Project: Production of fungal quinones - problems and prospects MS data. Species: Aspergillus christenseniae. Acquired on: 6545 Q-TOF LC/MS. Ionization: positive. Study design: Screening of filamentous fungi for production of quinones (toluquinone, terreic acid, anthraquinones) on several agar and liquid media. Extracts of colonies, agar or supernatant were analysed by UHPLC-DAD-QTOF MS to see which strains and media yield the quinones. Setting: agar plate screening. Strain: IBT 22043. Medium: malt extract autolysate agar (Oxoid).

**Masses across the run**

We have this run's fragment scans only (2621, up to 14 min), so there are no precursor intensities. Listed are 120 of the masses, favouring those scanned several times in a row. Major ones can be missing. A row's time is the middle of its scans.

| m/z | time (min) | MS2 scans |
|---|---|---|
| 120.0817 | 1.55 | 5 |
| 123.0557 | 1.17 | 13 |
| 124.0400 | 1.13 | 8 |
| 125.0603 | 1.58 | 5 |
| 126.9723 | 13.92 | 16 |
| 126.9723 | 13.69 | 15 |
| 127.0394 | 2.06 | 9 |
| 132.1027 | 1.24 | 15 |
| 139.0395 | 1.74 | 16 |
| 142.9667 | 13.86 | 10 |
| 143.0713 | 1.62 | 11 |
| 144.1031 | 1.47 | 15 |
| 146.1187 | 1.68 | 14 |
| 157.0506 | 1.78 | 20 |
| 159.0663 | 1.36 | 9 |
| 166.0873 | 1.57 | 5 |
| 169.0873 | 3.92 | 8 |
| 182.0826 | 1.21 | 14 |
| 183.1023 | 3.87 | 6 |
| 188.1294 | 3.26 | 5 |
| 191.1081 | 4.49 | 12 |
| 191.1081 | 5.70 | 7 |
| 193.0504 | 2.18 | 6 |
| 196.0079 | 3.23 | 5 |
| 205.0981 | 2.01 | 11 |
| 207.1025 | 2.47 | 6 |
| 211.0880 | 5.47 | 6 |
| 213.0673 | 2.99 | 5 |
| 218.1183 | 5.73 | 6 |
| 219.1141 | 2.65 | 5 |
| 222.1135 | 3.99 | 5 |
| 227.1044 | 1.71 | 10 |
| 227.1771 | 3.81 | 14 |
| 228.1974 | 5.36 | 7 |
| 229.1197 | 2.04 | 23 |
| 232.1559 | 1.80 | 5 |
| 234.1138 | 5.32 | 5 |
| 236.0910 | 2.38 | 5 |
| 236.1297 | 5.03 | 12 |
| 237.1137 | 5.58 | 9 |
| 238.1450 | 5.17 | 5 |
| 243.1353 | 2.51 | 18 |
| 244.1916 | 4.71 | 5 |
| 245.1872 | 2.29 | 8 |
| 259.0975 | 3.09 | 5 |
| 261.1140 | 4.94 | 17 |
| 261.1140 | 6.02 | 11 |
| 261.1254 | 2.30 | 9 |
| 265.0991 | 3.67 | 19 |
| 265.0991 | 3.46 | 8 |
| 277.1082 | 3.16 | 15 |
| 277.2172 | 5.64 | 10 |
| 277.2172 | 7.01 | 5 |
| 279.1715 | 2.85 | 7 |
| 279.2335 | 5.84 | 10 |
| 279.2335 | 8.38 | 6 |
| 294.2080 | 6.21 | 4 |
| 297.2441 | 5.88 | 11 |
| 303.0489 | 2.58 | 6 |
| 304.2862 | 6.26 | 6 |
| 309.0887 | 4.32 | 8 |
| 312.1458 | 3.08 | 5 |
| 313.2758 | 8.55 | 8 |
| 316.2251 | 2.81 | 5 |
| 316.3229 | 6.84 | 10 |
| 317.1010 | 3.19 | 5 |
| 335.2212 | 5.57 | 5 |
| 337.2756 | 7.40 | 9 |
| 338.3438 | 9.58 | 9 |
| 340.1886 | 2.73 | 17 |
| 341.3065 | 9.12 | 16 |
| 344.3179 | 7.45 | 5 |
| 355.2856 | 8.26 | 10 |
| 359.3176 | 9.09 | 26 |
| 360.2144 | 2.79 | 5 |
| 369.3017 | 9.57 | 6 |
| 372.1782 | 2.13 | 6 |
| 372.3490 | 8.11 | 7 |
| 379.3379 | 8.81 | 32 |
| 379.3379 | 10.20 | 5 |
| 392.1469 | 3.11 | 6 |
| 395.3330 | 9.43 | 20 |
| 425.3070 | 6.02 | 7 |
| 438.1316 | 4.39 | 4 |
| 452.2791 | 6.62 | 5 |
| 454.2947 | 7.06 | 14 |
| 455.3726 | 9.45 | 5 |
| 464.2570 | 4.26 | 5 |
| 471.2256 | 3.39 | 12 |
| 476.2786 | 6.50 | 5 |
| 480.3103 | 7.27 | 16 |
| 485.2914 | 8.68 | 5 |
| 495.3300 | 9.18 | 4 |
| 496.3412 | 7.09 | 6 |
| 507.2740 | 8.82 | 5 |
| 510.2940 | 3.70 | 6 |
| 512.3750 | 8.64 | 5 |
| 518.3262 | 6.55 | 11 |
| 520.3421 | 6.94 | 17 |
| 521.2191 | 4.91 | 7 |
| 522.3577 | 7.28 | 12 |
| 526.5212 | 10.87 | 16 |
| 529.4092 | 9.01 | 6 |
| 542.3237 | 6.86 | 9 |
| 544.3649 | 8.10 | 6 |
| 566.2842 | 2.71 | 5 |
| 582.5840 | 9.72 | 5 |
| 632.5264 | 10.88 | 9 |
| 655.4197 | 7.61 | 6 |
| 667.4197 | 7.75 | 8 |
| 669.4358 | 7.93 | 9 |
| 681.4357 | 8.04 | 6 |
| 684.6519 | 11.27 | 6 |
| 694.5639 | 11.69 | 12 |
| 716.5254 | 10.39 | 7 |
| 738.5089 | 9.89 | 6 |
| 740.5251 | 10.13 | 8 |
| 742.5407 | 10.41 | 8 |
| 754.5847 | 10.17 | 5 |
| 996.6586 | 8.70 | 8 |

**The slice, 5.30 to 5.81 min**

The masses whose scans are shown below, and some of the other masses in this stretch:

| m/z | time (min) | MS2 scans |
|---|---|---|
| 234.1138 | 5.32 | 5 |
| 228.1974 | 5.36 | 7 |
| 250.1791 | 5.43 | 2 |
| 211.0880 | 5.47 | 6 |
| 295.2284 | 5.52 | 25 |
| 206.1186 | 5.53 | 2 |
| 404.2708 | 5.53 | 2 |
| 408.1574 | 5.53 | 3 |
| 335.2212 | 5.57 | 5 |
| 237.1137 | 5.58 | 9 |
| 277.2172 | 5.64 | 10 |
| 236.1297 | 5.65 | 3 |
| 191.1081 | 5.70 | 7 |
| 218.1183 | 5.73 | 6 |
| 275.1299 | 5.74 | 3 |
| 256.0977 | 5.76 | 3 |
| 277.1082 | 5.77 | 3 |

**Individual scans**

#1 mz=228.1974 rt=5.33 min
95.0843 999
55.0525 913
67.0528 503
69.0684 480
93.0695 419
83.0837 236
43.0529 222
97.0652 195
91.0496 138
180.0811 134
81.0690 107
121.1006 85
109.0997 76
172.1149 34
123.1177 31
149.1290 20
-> Ion formula C13H26NO2+; adduct and structure open. A better scan would help confirm this.

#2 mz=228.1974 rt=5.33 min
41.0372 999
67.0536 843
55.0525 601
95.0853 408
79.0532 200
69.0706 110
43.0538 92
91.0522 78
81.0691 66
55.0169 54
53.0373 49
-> Ion formula C13H26NO2+; adduct and structure open.

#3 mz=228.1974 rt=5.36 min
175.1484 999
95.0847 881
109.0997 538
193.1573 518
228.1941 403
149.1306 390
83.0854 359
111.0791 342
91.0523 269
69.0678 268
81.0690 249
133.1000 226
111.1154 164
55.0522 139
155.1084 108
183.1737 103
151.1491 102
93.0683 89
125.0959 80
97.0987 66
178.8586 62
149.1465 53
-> Ion formula C13H26NO2+; adduct and structure open. Estimated probability 1.00.
Annotated peaks: 81.0690: C6H9+ | 83.0854: C6H11+ | 93.0683: C7H9+ | 95.0847: C7H11+ | 109.0997: C8H13+ | 111.0791: C7H11O+ | 111.1154: C8H15+ | 125.0959: C8H13O+ | 133.1000: C10H13+ | 149.1306: C11H17+ | 183.1737: C12H23O+ (CH3NO lost) | 193.1573: C13H21O+ (H2O + NH3 lost) | 228.1941: C13H26NO2+ (precursor)

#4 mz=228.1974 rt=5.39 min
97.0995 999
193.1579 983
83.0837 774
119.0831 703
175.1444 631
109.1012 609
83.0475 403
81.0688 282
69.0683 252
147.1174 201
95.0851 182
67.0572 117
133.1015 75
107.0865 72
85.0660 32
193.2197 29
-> Ion formula C13H26NO2+; adduct and structure open. A better scan would help confirm this. Estimated probability 0.98.
Annotated peaks: 81.0688: C6H9+ | 83.0475: C5H7O+ | 95.0851: C7H11+ | 97.0995: C7H13+ | 109.1012: C8H13+ | 193.1579: C13H21O+ (H2O + NH3 lost)

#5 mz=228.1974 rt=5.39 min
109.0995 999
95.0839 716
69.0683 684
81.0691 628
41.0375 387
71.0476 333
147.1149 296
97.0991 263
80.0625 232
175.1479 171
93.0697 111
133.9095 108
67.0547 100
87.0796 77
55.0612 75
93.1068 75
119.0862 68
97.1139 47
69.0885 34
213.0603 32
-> C13H26NO2+; most likely C13H22O2 as [M+NH4]+. No structure assigned. Estimated probability 0.82.
Annotated peaks: 41.0375: C3H5+ | 67.0547: C5H7+ | 81.0691: C6H9+ | 87.0796: C5H11O+ | 93.0697: C7H9+ | 95.0839: C7H11+ | 109.0995: C8H13+ | 147.1149: C11H15+ | 175.1479: C13H19+ (2 H2O + NH3 lost)
Chance of each structure for C13H22O2 [M+NH4]+: 1,5-Dimethyl-1-vinylhex-4-enyl propionate, C=CC(C)(CCC=C(C)C)OC(=O)CC, p=0.14 | 2-(2,2-dimethyl-6-methylidenecyclohexyl)ethyl acetate, C=C1CCCC(C)(C)C1CCOC(C)=O, p=0.04 | none of these, p=0.82

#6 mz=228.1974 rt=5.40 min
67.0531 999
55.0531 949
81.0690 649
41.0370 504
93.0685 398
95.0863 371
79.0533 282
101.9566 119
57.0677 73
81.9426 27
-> Ion formula C13H26NO2+; adduct and structure open. A better scan would help confirm this. Estimated probability 0.97.
Annotated peaks: 55.0531: C4H7+ | 67.0531: C5H7+ | 79.0533: C6H7+ | 81.0690: C6H9+ | 93.0685: C7H9+

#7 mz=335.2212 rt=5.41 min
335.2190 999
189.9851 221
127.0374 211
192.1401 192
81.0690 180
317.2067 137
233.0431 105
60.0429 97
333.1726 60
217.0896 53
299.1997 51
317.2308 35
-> Tentative composition C18H32NaO4+. A better scan would help confirm this.

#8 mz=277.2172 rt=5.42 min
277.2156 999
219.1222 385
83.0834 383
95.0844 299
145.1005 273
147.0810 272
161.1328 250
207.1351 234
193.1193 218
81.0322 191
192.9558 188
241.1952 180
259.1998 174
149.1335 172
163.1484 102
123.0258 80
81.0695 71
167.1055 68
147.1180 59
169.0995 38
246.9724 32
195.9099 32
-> C18H29O2+; most likely C18H28O2 as [M+H]+. No structure assigned.

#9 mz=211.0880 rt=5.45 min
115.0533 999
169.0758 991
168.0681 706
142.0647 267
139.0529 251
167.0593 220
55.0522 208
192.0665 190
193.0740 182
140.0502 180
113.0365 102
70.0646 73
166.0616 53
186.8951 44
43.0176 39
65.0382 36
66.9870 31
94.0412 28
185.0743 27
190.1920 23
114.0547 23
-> [M+H]+ of C13H10N2O; a weak lead is 1-acetyl beta carboline, CC(=O)c1nccc2c1[nH]c1ccccc12 or something close to it. Estimated probability 0.57.
Annotated peaks: 115.0533: C9H7+ (C4H4N2O lost) | 139.0529: C11H7+ (C2H4N2O lost) | 142.0647: C10H8N+ (C3H3NO lost) | 167.0593: C11H7N2+ (C2H4O lost) | 169.0758: C11H9N2+ (C2H2O lost) | 192.0665: C13H8N2+• | 193.0740: C13H9N2+ (H2O lost)
Chance of each structure for C13H10N2O [M+H]+: 1-acetyl beta carboline, CC(=O)c1nccc2c1[nH]c1ccccc12, p=0.46 | 1-(1H-perimidin-2-yl)ethanone, CC(=O)C1=Nc2cccc3cccc(c23)N1, p=0.06 | 1-(9H-pyrido[3,4-b]indol-4-yl)ethanone, CC(=O)c1cncc2[nH]c3ccccc3c12, p=0.03 | none of these, p=0.45

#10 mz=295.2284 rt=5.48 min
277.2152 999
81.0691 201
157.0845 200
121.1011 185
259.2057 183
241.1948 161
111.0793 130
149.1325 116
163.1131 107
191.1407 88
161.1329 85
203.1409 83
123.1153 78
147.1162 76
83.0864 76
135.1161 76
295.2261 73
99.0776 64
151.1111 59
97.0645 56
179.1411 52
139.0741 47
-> Ion formula C18H31O3+; adduct and structure open. Estimated probability 1.00.
Annotated peaks: 81.0691: C6H9+ | 97.0645: C6H9O+ | 111.0793: C7H11O+ | 121.1011: C9H13+ | 123.1153: C9H15+ | 135.1161: C10H15+ | 139.0741: C8H11O2+ | 147.1162: C11H15+ | 151.1111: C10H15O+ | 157.0845: C8H13O3+ | 179.1411: C12H19O+ | 191.1407: C13H19O+ | 277.2152: C18H29O2+ (H2O lost) | 295.2261: C18H31O3+ (precursor)

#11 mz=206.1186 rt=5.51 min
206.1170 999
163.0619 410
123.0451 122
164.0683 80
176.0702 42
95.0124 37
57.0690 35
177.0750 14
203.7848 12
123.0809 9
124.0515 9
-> Ion formula C12H16NO2+; adduct and structure open. Estimated probability 0.98.
Annotated peaks: 57.0690: C4H9+ | 95.0124: C5H3O2+ | 163.0619: C9H9NO2+• | 176.0702: C10H10NO2+ (C2H6 lost) | 206.1170: C12H16NO2+ (precursor)

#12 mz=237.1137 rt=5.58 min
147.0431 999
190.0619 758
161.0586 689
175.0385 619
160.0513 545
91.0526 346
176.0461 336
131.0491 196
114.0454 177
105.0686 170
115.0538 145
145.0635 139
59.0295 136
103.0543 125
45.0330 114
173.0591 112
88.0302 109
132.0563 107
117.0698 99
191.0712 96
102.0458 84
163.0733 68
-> C13H17O4+; most likely C13H16O4 as [M+H]+. No structure assigned. Estimated probability 0.95.
Annotated peaks: 45.0330: C2H5O+ | 88.0302: C7H4+• | 91.0526: C7H7+ | 103.0543: C8H7+ | 105.0686: C8H9+ | 114.0454: C9H6+• | 115.0538: C9H7+ | 117.0698: C9H9+ | 131.0491: C9H7O+ | 132.0563: C9H8O+• | 145.0635: C10H9O+ (C3H8O3 lost) | 147.0431: C9H7O2+ (C4H10O2 lost) | 160.0513: C10H8O2+• | 161.0586: C10H9O2+ (C3H8O2 lost) | 163.0733: C10H11O2+ (C3H6O2 lost) | 173.0591: C11H9O2+ | 175.0385: C10H7O3+ | 176.0461: C10H8O3+• | 190.0619: C11H10O3+•

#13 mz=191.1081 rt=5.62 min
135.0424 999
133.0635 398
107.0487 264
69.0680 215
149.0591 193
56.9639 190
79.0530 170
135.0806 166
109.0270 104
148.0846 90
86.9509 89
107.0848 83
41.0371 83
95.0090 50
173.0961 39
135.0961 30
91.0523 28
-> Ion formula C12H15O2+; adduct and structure open. Estimated probability 0.97.
Annotated peaks: 79.0530: C6H7+ | 107.0487: C7H7O+ (C5H8O lost) | 107.0848: C8H11+ (C4H4O2 lost) | 109.0270: C6H5O2+ (C6H10 lost) | 133.0635: C9H9O+ (C3H6O lost) | 135.0424: C8H7O2+ (C4H8 lost) | 149.0591: C9H9O2+ (C3H6 lost)

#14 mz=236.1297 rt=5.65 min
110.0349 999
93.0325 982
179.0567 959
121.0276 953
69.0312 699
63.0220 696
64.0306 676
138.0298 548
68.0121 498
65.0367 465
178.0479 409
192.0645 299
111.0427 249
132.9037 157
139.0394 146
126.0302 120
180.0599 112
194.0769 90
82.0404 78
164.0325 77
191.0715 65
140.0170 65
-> Tentative composition C13H18NO3+. Estimated probability 0.60.
Annotated peaks: 63.0220: C5H3+ | 64.0306: C5H4+• | 68.0121: C3H2NO+ | 93.0325: C6H5O+ | 110.0349: C6H6O2+• | 111.0427: C6H7O2+ | 121.0276: C7H5O2+ | 126.0302: C6H6O3+• | 138.0298: C7H6O3+• | 164.0325: C8H6NO3+ (C5H12 lost) | 178.0479: C9H8NO3+ (C4H10 lost) | 179.0567: C9H9NO3+• | 192.0645: C10H10NO3+ (C3H8 lost)

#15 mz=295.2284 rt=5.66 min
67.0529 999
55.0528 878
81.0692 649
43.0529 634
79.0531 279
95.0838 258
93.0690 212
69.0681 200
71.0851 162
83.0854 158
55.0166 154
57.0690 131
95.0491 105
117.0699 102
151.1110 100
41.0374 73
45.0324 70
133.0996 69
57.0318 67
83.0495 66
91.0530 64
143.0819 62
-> Ion formula C18H31O3+; adduct and structure open. Estimated probability 1.00.
Annotated peaks: 41.0374: C3H5+ | 45.0324: C2H5O+ | 55.0166: C3H3O+ | 57.0690: C4H9+ | 67.0529: C5H7+ | 71.0851: C5H11+ | 79.0531: C6H7+ | 81.0692: C6H9+ | 83.0495: C5H7O+ | 83.0854: C6H11+ | 91.0530: C7H7+ | 93.0690: C7H9+ | 95.0491: C6H7O+ | 117.0699: C9H9+ | 133.0996: C10H13+ | 151.1110: C10H15O+

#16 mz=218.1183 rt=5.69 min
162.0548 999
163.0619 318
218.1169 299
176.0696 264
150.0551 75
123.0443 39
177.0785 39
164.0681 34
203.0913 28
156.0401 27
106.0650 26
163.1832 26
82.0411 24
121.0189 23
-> Tentative composition C13H16NO2+. A better scan would help confirm this.

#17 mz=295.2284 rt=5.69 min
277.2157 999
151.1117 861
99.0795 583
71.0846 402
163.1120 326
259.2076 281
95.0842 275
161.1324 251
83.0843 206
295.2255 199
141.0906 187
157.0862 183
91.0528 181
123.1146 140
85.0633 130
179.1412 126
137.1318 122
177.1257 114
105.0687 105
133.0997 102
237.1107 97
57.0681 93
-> Ion formula C18H31O3+; adduct and structure open. Estimated probability 1.00.
Annotated peaks: 71.0846: C5H11+ | 83.0843: C6H11+ | 85.0633: C5H9O+ | 91.0528: C7H7+ | 95.0842: C7H11+ | 99.0795: C6H11O+ | 105.0687: C8H9+ | 133.0997: C10H13+ | 137.1318: C10H17+ | 141.0906: C8H13O2+ | 177.1257: C12H17O+ | 179.1412: C12H19O+ | 277.2157: C18H29O2+ (H2O lost) | 295.2255: C18H31O3+ (precursor)

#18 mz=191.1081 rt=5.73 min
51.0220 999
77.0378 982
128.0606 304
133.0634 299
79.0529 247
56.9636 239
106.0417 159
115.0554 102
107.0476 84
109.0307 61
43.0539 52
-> Tentative composition C12H15O2+. Estimated probability 0.86.
Annotated peaks: 43.0539: C3H7+ | 51.0220: C4H3+ | 77.0378: C6H5+ | 79.0529: C6H7+ | 107.0476: C7H7O+ (C5H8O lost) | 128.0606: C10H8+• | 133.0634: C9H9O+ (C3H6O lost)

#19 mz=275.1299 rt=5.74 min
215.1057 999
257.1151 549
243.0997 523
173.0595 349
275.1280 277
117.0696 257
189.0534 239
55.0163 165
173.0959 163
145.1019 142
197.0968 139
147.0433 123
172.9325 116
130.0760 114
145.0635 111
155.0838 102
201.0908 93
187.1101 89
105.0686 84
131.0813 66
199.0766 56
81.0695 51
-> Ion formula C16H19O4+; adduct and structure open. Estimated probability 1.00.
Annotated peaks: 81.0695: C6H9+ | 105.0686: C8H9+ | 117.0696: C9H9+ | 130.0760: C10H10+• | 145.0635: C10H9O+ | 147.0433: C9H7O2+ | 155.0838: C12H11+ | 187.1101: C13H15O+ (C3H4O3 lost) | 189.0534: C11H9O3+ (C5H10O lost) | 215.1057: C14H15O2+ (C2H4O2 lost) | 243.0997: C15H15O3+ (CH4O lost) | 257.1151: C16H17O3+ (H2O lost) | 275.1280: C16H19O4+ (precursor)

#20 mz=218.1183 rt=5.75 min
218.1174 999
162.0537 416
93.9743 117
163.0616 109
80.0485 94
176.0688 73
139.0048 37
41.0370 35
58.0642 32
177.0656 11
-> Ion formula C13H16NO2+; adduct and structure open. Estimated probability 0.98.
Annotated peaks: 58.0642: C3H8N+ | 80.0485: C5H6N+ | 162.0537: C9H8NO2+ (C4H8 lost) | 163.0616: C9H9NO2+• | 176.0688: C10H10NO2+ (C3H6 lost) | 218.1174: C13H16NO2+ (precursor)

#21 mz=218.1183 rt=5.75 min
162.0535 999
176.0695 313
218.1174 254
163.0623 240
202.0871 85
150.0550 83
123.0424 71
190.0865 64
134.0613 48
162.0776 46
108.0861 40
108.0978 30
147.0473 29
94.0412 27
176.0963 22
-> Ion formula C13H16NO2+; adduct and structure open. Estimated probability 0.98.
Annotated peaks: 123.0424: C7H7O2+ (C6H9N lost) | 162.0535: C9H8NO2+ (C4H8 lost) | 163.0623: C9H9NO2+• | 176.0695: C10H10NO2+ (C3H6 lost) | 218.1174: C13H16NO2+ (precursor)

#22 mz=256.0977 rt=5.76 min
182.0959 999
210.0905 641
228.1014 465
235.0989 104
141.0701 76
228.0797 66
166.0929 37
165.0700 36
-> C15H14NO3+; most likely C15H13NO3 as [M+H]+. No structure assigned. Estimated probability 0.79.
Annotated peaks: 182.0959: C13H12N+ (C2H2O3 lost) | 210.0905: C14H12NO+ (CH2O2 lost) | 228.1014: C14H14NO2+ (CO lost)
Chance of each structure for C15H13NO3 [M+H]+: O=Cc1ccc2n1C(Cc1ccccc1)C(=O)OC2, p=0.16 | none of these, p=0.84

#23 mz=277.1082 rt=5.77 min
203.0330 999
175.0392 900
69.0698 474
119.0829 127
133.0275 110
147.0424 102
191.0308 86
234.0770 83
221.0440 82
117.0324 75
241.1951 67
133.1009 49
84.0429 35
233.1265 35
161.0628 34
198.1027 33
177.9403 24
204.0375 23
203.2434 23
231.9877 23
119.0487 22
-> C15H17O5+; most likely C15H16O5 as [M+H]+. No structure assigned. Estimated probability 0.82.
Annotated peaks: 69.0698: C5H9+ | 117.0324: C8H5O+ | 133.0275: C8H5O2+ | 133.1009: C10H13+ | 147.0424: C9H7O2+ | 203.0330: C11H7O4+ (C4H10O lost) | 221.0440: C11H9O5+ (C4H8 lost)

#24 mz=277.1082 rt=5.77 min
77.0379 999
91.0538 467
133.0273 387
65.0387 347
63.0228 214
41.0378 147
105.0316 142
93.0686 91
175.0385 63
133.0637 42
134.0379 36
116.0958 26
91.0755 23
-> C15H17O5+; most likely C15H16O5 as [M+H]+. No structure assigned. Estimated probability 0.95.
Annotated peaks: 41.0378: C3H5+ | 63.0228: C5H3+ | 65.0387: C5H5+ | 77.0379: C6H5+ | 91.0538: C7H7+ | 93.0686: C7H9+ | 133.0273: C8H5O2+ | 133.0637: C9H9O+ | 175.0385: C10H7O3+
Chance of each structure for C15H16O5 [M+H]+: O=C1CC2C(CC(OC(=O)c3ccccc3)C2CO)O1, p=0.22 | none of these, p=0.78

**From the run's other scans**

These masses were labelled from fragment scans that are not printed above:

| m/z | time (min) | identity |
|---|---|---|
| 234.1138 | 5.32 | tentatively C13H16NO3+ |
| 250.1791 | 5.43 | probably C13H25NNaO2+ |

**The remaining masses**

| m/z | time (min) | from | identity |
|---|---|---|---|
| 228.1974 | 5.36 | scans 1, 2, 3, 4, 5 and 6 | probably C13H22O2 [M+NH4]+ |
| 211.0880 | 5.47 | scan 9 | tentatively 1-acetyl beta carboline or an isomer, C13H10N2O [M+H]+ |
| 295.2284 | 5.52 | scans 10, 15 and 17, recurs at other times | C18H31O3+ (perhaps background, or a peak's tail) |
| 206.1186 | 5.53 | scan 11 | C12H16NO2+ |
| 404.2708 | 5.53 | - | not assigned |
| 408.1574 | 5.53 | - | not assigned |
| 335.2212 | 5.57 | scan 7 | tentatively C18H32NaO4+ |
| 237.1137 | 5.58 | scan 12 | probably C13H16O4 [M+H]+ |
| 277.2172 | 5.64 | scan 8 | probably C18H28O2 [M+H]+ |
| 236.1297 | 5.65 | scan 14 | tentatively C13H18NO3+ |
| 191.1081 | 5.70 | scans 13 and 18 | C12H15O2+ |
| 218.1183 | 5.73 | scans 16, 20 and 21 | tentatively C13H16NO2+ |
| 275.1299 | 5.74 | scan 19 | C16H19O4+ |
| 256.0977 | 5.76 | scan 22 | probably C15H13NO3 [M+H]+ |
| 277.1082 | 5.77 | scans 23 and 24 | probably C15H16O5 [M+H]+ |